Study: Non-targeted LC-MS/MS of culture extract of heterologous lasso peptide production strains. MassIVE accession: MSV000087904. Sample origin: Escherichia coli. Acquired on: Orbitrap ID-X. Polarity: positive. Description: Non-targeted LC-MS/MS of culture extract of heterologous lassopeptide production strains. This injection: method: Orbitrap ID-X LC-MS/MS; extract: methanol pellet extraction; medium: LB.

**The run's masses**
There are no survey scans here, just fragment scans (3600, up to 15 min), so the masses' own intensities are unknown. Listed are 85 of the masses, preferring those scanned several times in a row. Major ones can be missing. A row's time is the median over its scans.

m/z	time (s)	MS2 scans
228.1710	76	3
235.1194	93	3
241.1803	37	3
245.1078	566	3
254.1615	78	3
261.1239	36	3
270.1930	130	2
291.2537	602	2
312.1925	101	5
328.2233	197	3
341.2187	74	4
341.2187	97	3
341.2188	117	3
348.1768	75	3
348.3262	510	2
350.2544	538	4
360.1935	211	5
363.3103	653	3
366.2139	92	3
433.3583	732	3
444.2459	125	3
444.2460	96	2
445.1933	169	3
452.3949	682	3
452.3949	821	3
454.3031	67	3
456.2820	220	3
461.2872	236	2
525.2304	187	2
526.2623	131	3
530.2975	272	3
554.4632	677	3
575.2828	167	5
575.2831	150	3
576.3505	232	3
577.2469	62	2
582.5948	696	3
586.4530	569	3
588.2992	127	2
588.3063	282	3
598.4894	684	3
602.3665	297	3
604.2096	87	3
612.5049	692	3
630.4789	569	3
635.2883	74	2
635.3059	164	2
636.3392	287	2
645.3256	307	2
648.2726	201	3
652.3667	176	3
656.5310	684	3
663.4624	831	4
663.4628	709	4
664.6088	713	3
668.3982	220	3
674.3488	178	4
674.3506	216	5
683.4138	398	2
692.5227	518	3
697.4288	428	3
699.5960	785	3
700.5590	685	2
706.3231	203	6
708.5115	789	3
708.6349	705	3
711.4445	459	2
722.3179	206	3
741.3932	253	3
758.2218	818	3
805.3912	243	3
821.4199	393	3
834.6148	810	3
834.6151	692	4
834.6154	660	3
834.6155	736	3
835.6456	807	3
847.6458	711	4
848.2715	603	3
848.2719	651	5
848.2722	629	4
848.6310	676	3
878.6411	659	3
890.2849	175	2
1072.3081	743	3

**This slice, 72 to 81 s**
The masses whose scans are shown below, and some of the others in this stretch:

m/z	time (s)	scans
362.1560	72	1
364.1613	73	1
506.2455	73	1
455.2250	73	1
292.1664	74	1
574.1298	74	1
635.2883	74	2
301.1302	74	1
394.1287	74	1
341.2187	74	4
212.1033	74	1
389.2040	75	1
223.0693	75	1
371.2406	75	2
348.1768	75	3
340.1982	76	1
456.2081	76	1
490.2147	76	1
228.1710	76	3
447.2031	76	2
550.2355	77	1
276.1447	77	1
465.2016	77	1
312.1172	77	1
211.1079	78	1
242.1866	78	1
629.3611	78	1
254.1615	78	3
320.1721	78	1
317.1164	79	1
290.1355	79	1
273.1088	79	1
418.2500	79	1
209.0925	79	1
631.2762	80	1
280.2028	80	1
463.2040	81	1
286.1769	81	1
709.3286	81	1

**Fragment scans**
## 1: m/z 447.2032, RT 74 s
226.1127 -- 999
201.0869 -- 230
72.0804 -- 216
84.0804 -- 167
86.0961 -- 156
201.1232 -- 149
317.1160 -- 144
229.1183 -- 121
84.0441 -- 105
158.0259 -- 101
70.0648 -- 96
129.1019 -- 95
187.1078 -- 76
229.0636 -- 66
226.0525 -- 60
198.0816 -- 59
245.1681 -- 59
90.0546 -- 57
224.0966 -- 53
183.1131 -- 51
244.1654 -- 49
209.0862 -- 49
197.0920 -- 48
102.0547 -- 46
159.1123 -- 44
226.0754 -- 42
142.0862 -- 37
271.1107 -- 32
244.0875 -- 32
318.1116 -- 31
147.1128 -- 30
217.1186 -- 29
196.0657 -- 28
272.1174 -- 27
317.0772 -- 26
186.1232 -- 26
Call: Fragments with one fitting formula: 90.0546 C3H8NO2+, 86.0961 C5H12N+, 84.0804 C5H10N+, 84.0441 C4H6NO+, 72.0804 C4H10N+, 70.0648 C4H8N+.

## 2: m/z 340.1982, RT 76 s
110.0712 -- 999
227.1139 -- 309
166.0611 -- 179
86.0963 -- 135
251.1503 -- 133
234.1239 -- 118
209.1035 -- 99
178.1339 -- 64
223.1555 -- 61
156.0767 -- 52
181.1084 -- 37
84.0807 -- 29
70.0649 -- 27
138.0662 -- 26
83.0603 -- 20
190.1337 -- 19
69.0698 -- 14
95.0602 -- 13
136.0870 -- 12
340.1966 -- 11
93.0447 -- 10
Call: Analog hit: Histidinyl-Isoleucine | CCC(C)C(NC(=O)C(N)Cc1c[nH]cn1)C(=O)O | [M+H]+ | delta +71.0371 | +C3H5NO. Likely C15H25N5O4, observed as [M+H]+. Reads as an alanine-size residue added. Treat the relationship as a lead only.
Assigned peaks: 340.1966: C15H26N5O4+ precursor; 251.1503: C12H19N4O2+ loss of C3H7NO2; 227.1139: C9H15N4O3+; 223.1555: C11H19N4O+; 209.1035: C9H13N4O2+; 181.1084: C8H13N4O+; 178.1339: C10H16N3+; 166.0611: C7H8N3O2+; 156.0767: C6H10N3O2+; 138.0662: C6H8N3O+; 110.0712: C5H8N3+; 95.0602: C5H7N2+; 93.0447: C5H5N2+; 86.0963: C5H12N+; 84.0807: C5H10N+; 83.0603: C4H7N2+; 70.0649: C4H8N+

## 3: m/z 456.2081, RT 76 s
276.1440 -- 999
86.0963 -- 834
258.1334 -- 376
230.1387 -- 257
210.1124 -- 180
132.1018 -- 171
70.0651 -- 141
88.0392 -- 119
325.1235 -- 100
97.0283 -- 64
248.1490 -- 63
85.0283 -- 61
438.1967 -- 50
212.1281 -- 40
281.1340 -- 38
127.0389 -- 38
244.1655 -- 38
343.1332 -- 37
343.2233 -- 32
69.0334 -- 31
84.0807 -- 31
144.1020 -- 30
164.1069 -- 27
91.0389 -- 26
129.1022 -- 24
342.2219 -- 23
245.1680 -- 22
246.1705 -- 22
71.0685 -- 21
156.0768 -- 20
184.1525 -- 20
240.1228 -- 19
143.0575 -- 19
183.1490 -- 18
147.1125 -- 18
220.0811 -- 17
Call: Likely formula C18H33NO12 ([M+H]+, ion C18H34NO12+). (p = 0.93).
Assigned peaks: 438.1967: C18H32NO11+ loss of H2O; 276.1440: C12H22NO6+; 258.1334: C12H20NO5+; 248.1490: C11H22NO5+; 230.1387: C11H20NO4+; 210.1124: C11H16NO3+; 132.1018: C6H14NO2+; 97.0283: C5H5O2+; 88.0392: C3H6NO2+; 86.0963: C5H12N+; 85.0283: C4H5O2+; 70.0651: C4H8N+
Possible structures for C18H33NO12 [M+H]+ (probability): CC(C)CC(NCC1(O)OCC(O)C(OC2OC(CO)C(O)C(O)C2O)C1O)C(=O)O (0.22); CC(C)CC(NCC1(O)OC(CO)C(OC2OC(CO)C(O)C(O)C2O)C1O)C(=O)O (0.13); none of these (0.65)

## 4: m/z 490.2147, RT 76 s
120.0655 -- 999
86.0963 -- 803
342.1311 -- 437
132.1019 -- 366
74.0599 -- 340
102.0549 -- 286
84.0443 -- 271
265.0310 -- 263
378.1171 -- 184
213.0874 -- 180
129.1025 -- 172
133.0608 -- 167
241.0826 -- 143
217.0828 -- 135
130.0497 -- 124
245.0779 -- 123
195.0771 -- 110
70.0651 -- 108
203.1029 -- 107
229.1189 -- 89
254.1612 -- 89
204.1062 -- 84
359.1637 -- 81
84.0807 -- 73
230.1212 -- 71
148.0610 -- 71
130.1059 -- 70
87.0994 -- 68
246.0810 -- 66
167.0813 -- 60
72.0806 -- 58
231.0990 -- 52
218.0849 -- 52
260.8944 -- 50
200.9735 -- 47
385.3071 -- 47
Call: Likely formula C19H31N5O10 ([M+H]+, ion C19H32N5O10+). (p = 0.88). Class: Polypeptides. This scan alone may not settle the call.
Assigned peaks: 265.0310: C7H9N2O9+; 254.1612: C11H20N5O2+; 246.0810: C6H16NO9+; 241.0826: C10H13N2O5+; 229.1189: C10H17N2O4+; 217.0828: C8H13N2O5+; 213.0874: C9H13N2O4+; 203.1029: C8H15N2O4+; 195.0771: C9H11N2O3+; 167.0813: C8H11N2O2+; 133.0608: C4H9N2O3+; 132.1019: C6H14NO2+; 130.0497: C5H8NO3+; 129.1025: C6H13N2O+; 120.0655: C4H10NO3+; 102.0549: C4H8NO2+; 86.0963: C5H12N+; 84.0807: C5H10N+; 84.0443: C4H6NO+; 74.0599: C3H8NO+; 72.0806: C4H10N+; 70.0651: C4H8N+

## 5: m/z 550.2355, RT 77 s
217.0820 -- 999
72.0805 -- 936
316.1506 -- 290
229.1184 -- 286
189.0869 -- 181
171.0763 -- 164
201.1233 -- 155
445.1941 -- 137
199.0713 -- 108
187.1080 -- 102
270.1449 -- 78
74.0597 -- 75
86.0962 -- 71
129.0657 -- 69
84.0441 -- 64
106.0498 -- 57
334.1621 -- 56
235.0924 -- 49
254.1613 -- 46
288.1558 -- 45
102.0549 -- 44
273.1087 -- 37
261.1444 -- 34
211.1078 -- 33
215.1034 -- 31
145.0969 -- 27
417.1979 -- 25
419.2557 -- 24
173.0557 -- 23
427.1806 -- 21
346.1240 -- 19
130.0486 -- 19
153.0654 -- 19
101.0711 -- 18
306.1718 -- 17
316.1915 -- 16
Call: Likely formula C21H35N5O12 ([M+H]+, ion C21H36N5O12+). (p = 0.98). Class: Carboxylic acids and derivatives.
Assigned peaks: 316.1506: C13H22N3O6+; 288.1558: C12H22N3O5+; 270.1449: C12H20N3O4+; 254.1613: C11H20N5O2+; 235.0924: C8H15N2O6+; 229.1184: C10H17N2O4+; 217.0820: C8H13N2O5+; 201.1233: C9H17N2O3+; 199.0713: C8H11N2O4+; 189.0869: C7H13N2O4+; 187.1080: C8H15N2O3+; 171.0763: C7H11N2O3+; 129.0657: C5H9N2O2+; 106.0498: C3H8NO3+; 102.0549: C4H8NO2+; 86.0962: C5H12N+; 84.0441: C4H6NO+; 74.0597: C3H8NO+; 72.0805: C4H10N+
Possible structures for C21H35N5O12 [M+H]+ (probability): CC(C)C(NC(=O)C(CC(=O)O)NC(=O)C(N)C(C)O)C(=O)NC(CCC(=O)O)C(=O)NC(CO)C(=O)O (in silico) (0.11); none of these (0.89)

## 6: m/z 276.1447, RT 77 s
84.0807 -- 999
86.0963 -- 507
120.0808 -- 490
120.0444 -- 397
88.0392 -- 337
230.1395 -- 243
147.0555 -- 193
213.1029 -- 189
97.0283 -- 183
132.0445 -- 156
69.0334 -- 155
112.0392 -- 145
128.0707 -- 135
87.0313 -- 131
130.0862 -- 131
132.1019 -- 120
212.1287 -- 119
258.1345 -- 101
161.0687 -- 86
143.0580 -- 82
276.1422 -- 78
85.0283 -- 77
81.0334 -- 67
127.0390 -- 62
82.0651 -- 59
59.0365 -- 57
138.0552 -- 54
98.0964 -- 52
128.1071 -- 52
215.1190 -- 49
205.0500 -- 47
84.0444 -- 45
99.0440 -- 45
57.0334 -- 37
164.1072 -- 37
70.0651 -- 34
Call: The ion is C12H22NO6+. (p = 0.99).
Assigned peaks: 276.1422: C12H22NO6+ precursor; 258.1345: C12H20NO5+ loss of H2O; 230.1395: C11H20NO4+ loss of CH2O2; 212.1287: C11H18NO3+ loss of CH2O2 + H2O; 138.0552: C7H8NO2+; 132.1019: C6H14NO2+; 132.0445: C8H6NO+; 130.0862: C6H12NO2+; 128.1071: C7H14NO+; 128.0707: C6H10NO2+; 127.0390: C6H7O3+; 120.0808: C8H10N+; 120.0444: C7H6NO+; 112.0392: C5H6NO2+; 99.0440: C5H7O2+; 98.0964: C6H12N+; 97.0283: C5H5O2+; 88.0392: C3H6NO2+; 86.0963: C5H12N+; 85.0283: C4H5O2+; 84.0807: C5H10N+; 84.0444: C4H6NO+; 82.0651: C5H8N+; 81.0334: C5H5O+; 69.0334: C4H5O+

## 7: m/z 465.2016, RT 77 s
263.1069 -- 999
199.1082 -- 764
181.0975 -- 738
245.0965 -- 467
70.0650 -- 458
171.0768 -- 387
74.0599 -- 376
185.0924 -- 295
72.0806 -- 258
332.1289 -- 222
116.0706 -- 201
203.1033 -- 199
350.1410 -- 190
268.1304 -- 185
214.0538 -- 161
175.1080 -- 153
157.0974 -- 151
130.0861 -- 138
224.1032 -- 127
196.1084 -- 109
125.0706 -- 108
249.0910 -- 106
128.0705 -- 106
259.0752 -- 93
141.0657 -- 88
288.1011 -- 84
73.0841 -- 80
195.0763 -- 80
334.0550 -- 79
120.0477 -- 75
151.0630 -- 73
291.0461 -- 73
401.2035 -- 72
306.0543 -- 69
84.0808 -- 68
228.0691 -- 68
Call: Likely formula C18H32N4O8S ([M+H]+, ion C18H33N4O8S+). (p = 0.97). Class: Polypeptides.
Assigned peaks: 401.2035: C17H29N4O7+ loss of CH4OS; 350.1410: C16H22N4O3S+•; 288.1011: C11H18N3O4S+; 268.1304: C14H20O5+•; 263.1069: C10H19N2O4S+; 259.0752: C10H15N2O4S+; 228.0691: C10H14NO3S+; 224.1032: C10H14N3O3+; 214.0538: C9H12NO3S+; 203.1033: C8H15N2O4+; 199.1082: C9H15N2O3+; 196.1084: C9H14N3O2+; 195.0763: C9H11N2O3+; 185.0924: C8H13N2O3+; 181.0975: C9H13N2O2+; 175.1080: C7H15N2O3+; 171.0768: C7H11N2O3+; 157.0974: C7H13N2O2+; 141.0657: C6H9N2O2+; 130.0861: C6H12NO2+; 128.0705: C6H10NO2+; 125.0706: C6H9N2O+; 120.0477: C4H10NOS+; 116.0706: C5H10NO2+; 84.0808: C5H10N+; 74.0599: C3H8NO+; 72.0806: C4H10N+; 70.0650: C4H8N+
Possible structures for C18H32N4O8S [M+H]+ (probability): CC(O)C(N)C(=O)NC(C(=O)NC(CCS(C)=O)C(=O)N1CCCC1C(=O)O)C(C)O (in silico) (0.10); none of these (0.90)

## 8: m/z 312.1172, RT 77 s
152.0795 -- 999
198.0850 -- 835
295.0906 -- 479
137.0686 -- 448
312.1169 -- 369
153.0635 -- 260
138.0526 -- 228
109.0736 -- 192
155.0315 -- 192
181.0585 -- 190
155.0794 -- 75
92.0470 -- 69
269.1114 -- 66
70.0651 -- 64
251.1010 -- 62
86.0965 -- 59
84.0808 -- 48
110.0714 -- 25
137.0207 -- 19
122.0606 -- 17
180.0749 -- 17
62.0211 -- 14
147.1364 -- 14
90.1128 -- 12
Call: Likely formula C11H19N3O6 ([M+Na]+, ion C11H19N3NaO6+). (p = 0.99). Class: Carboxylic acids and derivatives.
Assigned peaks: 312.1169: C11H19N3NaO6+ precursor; 295.0906: C11H16N2NaO6+ loss of NH3; 269.1114: C10H18N2NaO5+ loss of HNCO; 251.1010: C10H16N2NaO4+ loss of CH3NO2; 198.0850: C6H13N3NaO3+; 181.0585: C6H10N2NaO3+; 155.0794: C5H12N2NaO2+; 155.0315: C5H8NaO4+; 153.0635: C5H10N2NaO2+; 152.0795: C5H11N3NaO+; 138.0526: C5H9NNaO2+; 137.0686: C5H10N2NaO+; 109.0736: C4H10N2Na+; 92.0470: C4H7NNa+; 86.0965: C5H12N+; 84.0808: C5H10N+; 70.0651: C4H8N+
Possible structures for C11H19N3O6 [M+Na]+ (probability): NC(=O)NCCCC(NC(=O)CCCC(=O)O)C(=O)O (in silico) (0.18); none of these (0.82)

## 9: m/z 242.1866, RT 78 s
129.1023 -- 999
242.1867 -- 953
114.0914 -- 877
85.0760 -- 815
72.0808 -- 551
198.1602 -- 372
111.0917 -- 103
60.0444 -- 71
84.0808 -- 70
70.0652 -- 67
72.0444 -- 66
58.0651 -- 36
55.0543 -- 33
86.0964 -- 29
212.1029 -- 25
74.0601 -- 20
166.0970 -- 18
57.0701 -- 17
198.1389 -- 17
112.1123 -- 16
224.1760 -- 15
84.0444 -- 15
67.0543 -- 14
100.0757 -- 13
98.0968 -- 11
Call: Tentative composition C12H24N3O2+. This scan alone may not settle the call. (p = 0.69).
Assigned peaks: 242.1867: C12H24N3O2+ precursor; 198.1602: C10H20N3O+ loss of C2H4O; 129.1023: C6H13N2O+; 114.0914: C6H12NO+; 111.0917: C6H11N2+; 85.0760: C4H9N2+; 84.0808: C5H10N+; 72.0808: C4H10N+; 72.0444: C3H6NO+; 70.0652: C4H8N+; 60.0444: C2H6NO+

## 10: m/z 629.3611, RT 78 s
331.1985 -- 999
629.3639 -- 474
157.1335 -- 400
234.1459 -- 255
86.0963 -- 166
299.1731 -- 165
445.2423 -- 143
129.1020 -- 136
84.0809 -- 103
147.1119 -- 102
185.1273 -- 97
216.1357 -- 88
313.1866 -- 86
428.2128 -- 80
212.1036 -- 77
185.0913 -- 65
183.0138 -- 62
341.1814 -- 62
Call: Fragments with one fitting formula: 157.1335 C8H17N2O+, 129.1020 C6H13N2O+, 86.0963 C5H12N+, 84.0809 C5H10N+.

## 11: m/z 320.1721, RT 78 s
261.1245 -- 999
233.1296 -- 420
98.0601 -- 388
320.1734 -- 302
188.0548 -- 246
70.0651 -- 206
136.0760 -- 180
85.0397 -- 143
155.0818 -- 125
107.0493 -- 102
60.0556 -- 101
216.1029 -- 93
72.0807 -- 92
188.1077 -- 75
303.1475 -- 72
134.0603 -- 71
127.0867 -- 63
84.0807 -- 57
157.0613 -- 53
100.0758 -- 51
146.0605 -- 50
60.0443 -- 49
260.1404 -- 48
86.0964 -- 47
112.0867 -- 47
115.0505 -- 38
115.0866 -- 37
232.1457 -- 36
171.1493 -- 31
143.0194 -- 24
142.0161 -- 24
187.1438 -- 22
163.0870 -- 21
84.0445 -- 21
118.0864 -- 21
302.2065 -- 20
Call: Likely formula C15H21N5O3 ([M+H]+, ion C15H22N5O3+).

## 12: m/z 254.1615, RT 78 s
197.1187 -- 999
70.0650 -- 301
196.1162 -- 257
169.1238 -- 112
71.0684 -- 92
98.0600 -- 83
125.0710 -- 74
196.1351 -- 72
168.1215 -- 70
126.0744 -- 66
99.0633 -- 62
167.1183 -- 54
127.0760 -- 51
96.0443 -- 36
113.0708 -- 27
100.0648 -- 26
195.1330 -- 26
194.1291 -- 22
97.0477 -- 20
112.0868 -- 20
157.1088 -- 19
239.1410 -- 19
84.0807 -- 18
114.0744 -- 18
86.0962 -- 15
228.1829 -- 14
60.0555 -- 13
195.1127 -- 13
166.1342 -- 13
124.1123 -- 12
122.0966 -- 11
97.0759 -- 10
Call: The ion is C11H20N5O2+. This scan alone may not settle the call. Much of the strong signal is not assigned to this ion.

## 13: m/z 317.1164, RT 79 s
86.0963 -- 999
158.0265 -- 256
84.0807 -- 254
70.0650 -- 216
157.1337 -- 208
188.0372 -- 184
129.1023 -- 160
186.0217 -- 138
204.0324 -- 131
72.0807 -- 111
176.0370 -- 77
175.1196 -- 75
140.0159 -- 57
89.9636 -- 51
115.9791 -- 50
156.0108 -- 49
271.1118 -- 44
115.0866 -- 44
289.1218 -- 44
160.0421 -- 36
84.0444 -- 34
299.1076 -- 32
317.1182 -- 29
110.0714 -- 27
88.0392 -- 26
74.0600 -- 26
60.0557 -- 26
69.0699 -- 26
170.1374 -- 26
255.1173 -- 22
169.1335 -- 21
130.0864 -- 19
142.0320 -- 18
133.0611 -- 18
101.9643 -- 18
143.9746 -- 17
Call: Formula candidates: C13H21N2O5S+ 0.55. If right, neutral C13H20N2O5S, [M+H]+. Under C13H21N2O5S+: assigned ions: 289.1218 C12H21N2O4S+, 271.1118 C12H19N2O3S+, 204.0324 C7H10NO4S+, 188.0372 C7H10NO3S+, 186.0217 C7H8NO3S+, 176.0370 C6H10NO3S+, 158.0265 C6H8NO2S+, 157.1337 C8H17N2O+, 156.0108 C6H6NO2S+, 140.0159 C6H6NOS+, 129.1023 C6H13N2O+, 115.9791 C3H2NO2S+, 115.0866 C5H11N2O+, 89.9636 CNO2S+, 86.0963 C5H12N+, 84.0807 C5H10N+, 72.0807 C4H10N+, 70.0650 C4H8N+.

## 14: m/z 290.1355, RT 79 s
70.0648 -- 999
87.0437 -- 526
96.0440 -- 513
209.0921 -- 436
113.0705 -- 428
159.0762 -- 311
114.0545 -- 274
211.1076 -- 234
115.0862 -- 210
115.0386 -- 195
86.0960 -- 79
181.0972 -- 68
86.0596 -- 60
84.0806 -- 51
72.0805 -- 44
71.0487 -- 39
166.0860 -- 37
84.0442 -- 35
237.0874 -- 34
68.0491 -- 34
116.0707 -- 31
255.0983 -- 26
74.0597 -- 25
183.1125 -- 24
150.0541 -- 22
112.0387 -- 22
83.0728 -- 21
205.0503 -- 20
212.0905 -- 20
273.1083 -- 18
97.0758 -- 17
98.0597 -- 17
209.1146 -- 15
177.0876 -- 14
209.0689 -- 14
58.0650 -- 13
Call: Elutes with scan 8, and the two masses fit one molecule, C11H19N3O6, as [M+Na]+ there and [M+H]+ here. So this ion is probably C11H20N3O6+.
Assigned peaks: 211.1076: C10H15N2O3+ loss of CH5NO3; 209.0921: C10H13N2O3+; 181.0972: C9H13N2O2+; 159.0762: C6H11N2O3+; 115.0862: C5H11N2O+; 115.0386: C5H7O3+; 114.0545: C5H8NO2+; 113.0705: C5H9N2O+; 96.0440: C5H6NO+; 87.0437: C4H7O2+; 86.0960: C5H12N+; 86.0596: C4H8NO+; 84.0806: C5H10N+; 72.0805: C4H10N+; 70.0648: C4H8N+
Possible structures for C11H19N3O6 [M+H]+ (probability): NC(=O)NCCCC(NC(=O)CCCC(=O)O)C(=O)O (in silico) (0.23); none of these (0.77)

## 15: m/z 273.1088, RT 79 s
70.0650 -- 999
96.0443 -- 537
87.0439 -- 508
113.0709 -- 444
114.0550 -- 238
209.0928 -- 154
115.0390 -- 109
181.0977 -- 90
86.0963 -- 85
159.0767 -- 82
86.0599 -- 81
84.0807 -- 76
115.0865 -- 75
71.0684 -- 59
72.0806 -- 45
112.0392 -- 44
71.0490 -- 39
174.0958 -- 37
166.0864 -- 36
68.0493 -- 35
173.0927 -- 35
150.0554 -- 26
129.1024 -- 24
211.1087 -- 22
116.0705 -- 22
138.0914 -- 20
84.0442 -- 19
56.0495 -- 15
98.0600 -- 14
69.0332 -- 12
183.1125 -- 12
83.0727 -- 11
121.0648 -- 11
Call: Likely formula C11H16N2O6 ([M+H]+, ion C11H17N2O6+). (p = 0.71). Class: Carboxylic acids and derivatives.
Assigned peaks: 209.0928: C10H13N2O3+ loss of CH2O2 + H2O; 181.0977: C9H13N2O2+ loss of C2H4O4; 159.0767: C6H11N2O3+; 115.0865: C5H11N2O+; 115.0390: C5H7O3+; 114.0550: C5H8NO2+; 113.0709: C5H9N2O+; 112.0392: C5H6NO2+; 96.0443: C5H6NO+; 87.0439: C4H7O2+; 86.0963: C5H12N+; 86.0599: C4H8NO+; 84.0807: C5H10N+; 72.0806: C4H10N+; 70.0650: C4H8N+

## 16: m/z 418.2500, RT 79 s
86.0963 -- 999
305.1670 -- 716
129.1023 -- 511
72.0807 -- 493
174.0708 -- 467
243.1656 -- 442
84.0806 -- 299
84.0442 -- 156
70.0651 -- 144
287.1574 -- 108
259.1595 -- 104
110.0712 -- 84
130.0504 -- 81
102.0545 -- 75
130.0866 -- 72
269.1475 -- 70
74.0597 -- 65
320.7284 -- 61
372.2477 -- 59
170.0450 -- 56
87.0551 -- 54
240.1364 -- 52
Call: Fragments with one fitting formula: 130.0866 C6H12NO2+, 130.0504 C5H8NO3+, 129.1023 C6H13N2O+, 110.0712 C5H8N3+, 102.0545 C4H8NO2+, 87.0551 C3H7N2O+, 86.0963 C5H12N+, 84.0806 C5H10N+, 84.0442 C4H6NO+, 74.0597 C3H8NO+, 72.0807 C4H10N+, 70.0651 C4H8N+.

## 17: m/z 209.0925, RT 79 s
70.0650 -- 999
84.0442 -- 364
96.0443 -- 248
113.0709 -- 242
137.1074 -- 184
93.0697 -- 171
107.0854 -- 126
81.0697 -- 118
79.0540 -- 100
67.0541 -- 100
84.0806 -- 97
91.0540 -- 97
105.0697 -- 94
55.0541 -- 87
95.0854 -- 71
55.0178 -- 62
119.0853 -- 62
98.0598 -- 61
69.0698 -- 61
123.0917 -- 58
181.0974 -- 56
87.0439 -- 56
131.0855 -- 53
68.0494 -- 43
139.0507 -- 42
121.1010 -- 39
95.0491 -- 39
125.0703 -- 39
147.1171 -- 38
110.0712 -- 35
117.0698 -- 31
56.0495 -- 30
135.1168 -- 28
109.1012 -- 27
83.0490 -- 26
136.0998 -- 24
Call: Likely formula C10H12N2O3 ([M+H]+, ion C10H13N2O3+). (p = 0.80). Class: Carboxylic acids and derivatives.
Assigned peaks: 181.0974: C9H13N2O2+ loss of CO; 139.0507: C6H7N2O2+ loss of C4H6O; 137.1074: C8H13N2+ loss of C2O3; 123.0917: C7H11N2+ loss of C3H2O3; 119.0853: C9H11+ loss of CH2N2O3; 113.0709: C5H9N2O+ loss of C5H4O2; 107.0854: C8H11+; 105.0697: C8H9+; 98.0598: C5H8NO+; 96.0443: C5H6NO+; 95.0854: C7H11+; 93.0697: C7H9+; 91.0540: C7H7+; 87.0439: C4H7O2+; 84.0806: C5H10N+; 84.0442: C4H6NO+; 81.0697: C6H9+; 79.0540: C6H7+; 70.0650: C4H8N+; 69.0698: C5H9+; 68.0494: C4H6N+; 67.0541: C5H7+; 55.0541: C4H7+; 55.0178: C3H3O+

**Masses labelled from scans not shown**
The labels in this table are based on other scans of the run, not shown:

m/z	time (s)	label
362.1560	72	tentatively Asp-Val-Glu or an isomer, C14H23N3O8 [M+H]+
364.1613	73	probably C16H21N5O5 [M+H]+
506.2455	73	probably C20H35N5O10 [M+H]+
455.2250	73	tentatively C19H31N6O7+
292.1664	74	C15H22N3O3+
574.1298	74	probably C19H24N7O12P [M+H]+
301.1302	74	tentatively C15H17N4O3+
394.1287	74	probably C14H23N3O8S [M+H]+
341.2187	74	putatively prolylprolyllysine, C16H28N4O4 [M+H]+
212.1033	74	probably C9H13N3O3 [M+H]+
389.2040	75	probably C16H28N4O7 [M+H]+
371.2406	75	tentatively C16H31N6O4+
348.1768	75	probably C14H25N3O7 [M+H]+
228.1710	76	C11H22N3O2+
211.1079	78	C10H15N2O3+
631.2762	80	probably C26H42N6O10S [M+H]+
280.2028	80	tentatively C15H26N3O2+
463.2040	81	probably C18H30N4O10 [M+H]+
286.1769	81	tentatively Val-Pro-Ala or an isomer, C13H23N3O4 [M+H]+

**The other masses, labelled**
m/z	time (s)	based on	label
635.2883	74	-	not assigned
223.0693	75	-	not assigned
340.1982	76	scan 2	probably C15H25N5O4 [M+H]+
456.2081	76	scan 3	probably C18H33NO12 [M+H]+
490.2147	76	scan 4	probably C19H31N5O10 [M+H]+
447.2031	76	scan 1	not assigned
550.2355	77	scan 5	probably C21H35N5O12 [M+H]+
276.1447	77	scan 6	C12H22NO6+
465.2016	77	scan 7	probably C18H32N4O8S [M+H]+
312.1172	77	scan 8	probably C11H19N3O6 [M+Na]+
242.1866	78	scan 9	tentatively C12H24N3O2+
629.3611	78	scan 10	not assigned
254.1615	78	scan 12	probably C11H20N5O2+ (the spectrum may be mixed)
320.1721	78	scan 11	probably C15H21N5O3 [M+H]+
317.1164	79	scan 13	not assigned
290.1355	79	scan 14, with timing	probably [M+NH4]+ of the molecule that gives 273.1088 (C11H16N2O6)
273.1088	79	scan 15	probably C11H16N2O6 [M+H]+
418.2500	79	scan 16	not assigned
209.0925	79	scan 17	probably C10H12N2O3 [M+H]+
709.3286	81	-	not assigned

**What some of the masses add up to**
- At 79 s, 2 masses probably come from one molecule, C11H16N2O6: 273.1088 [M+H]+ and 290.1355 [M+NH4]+.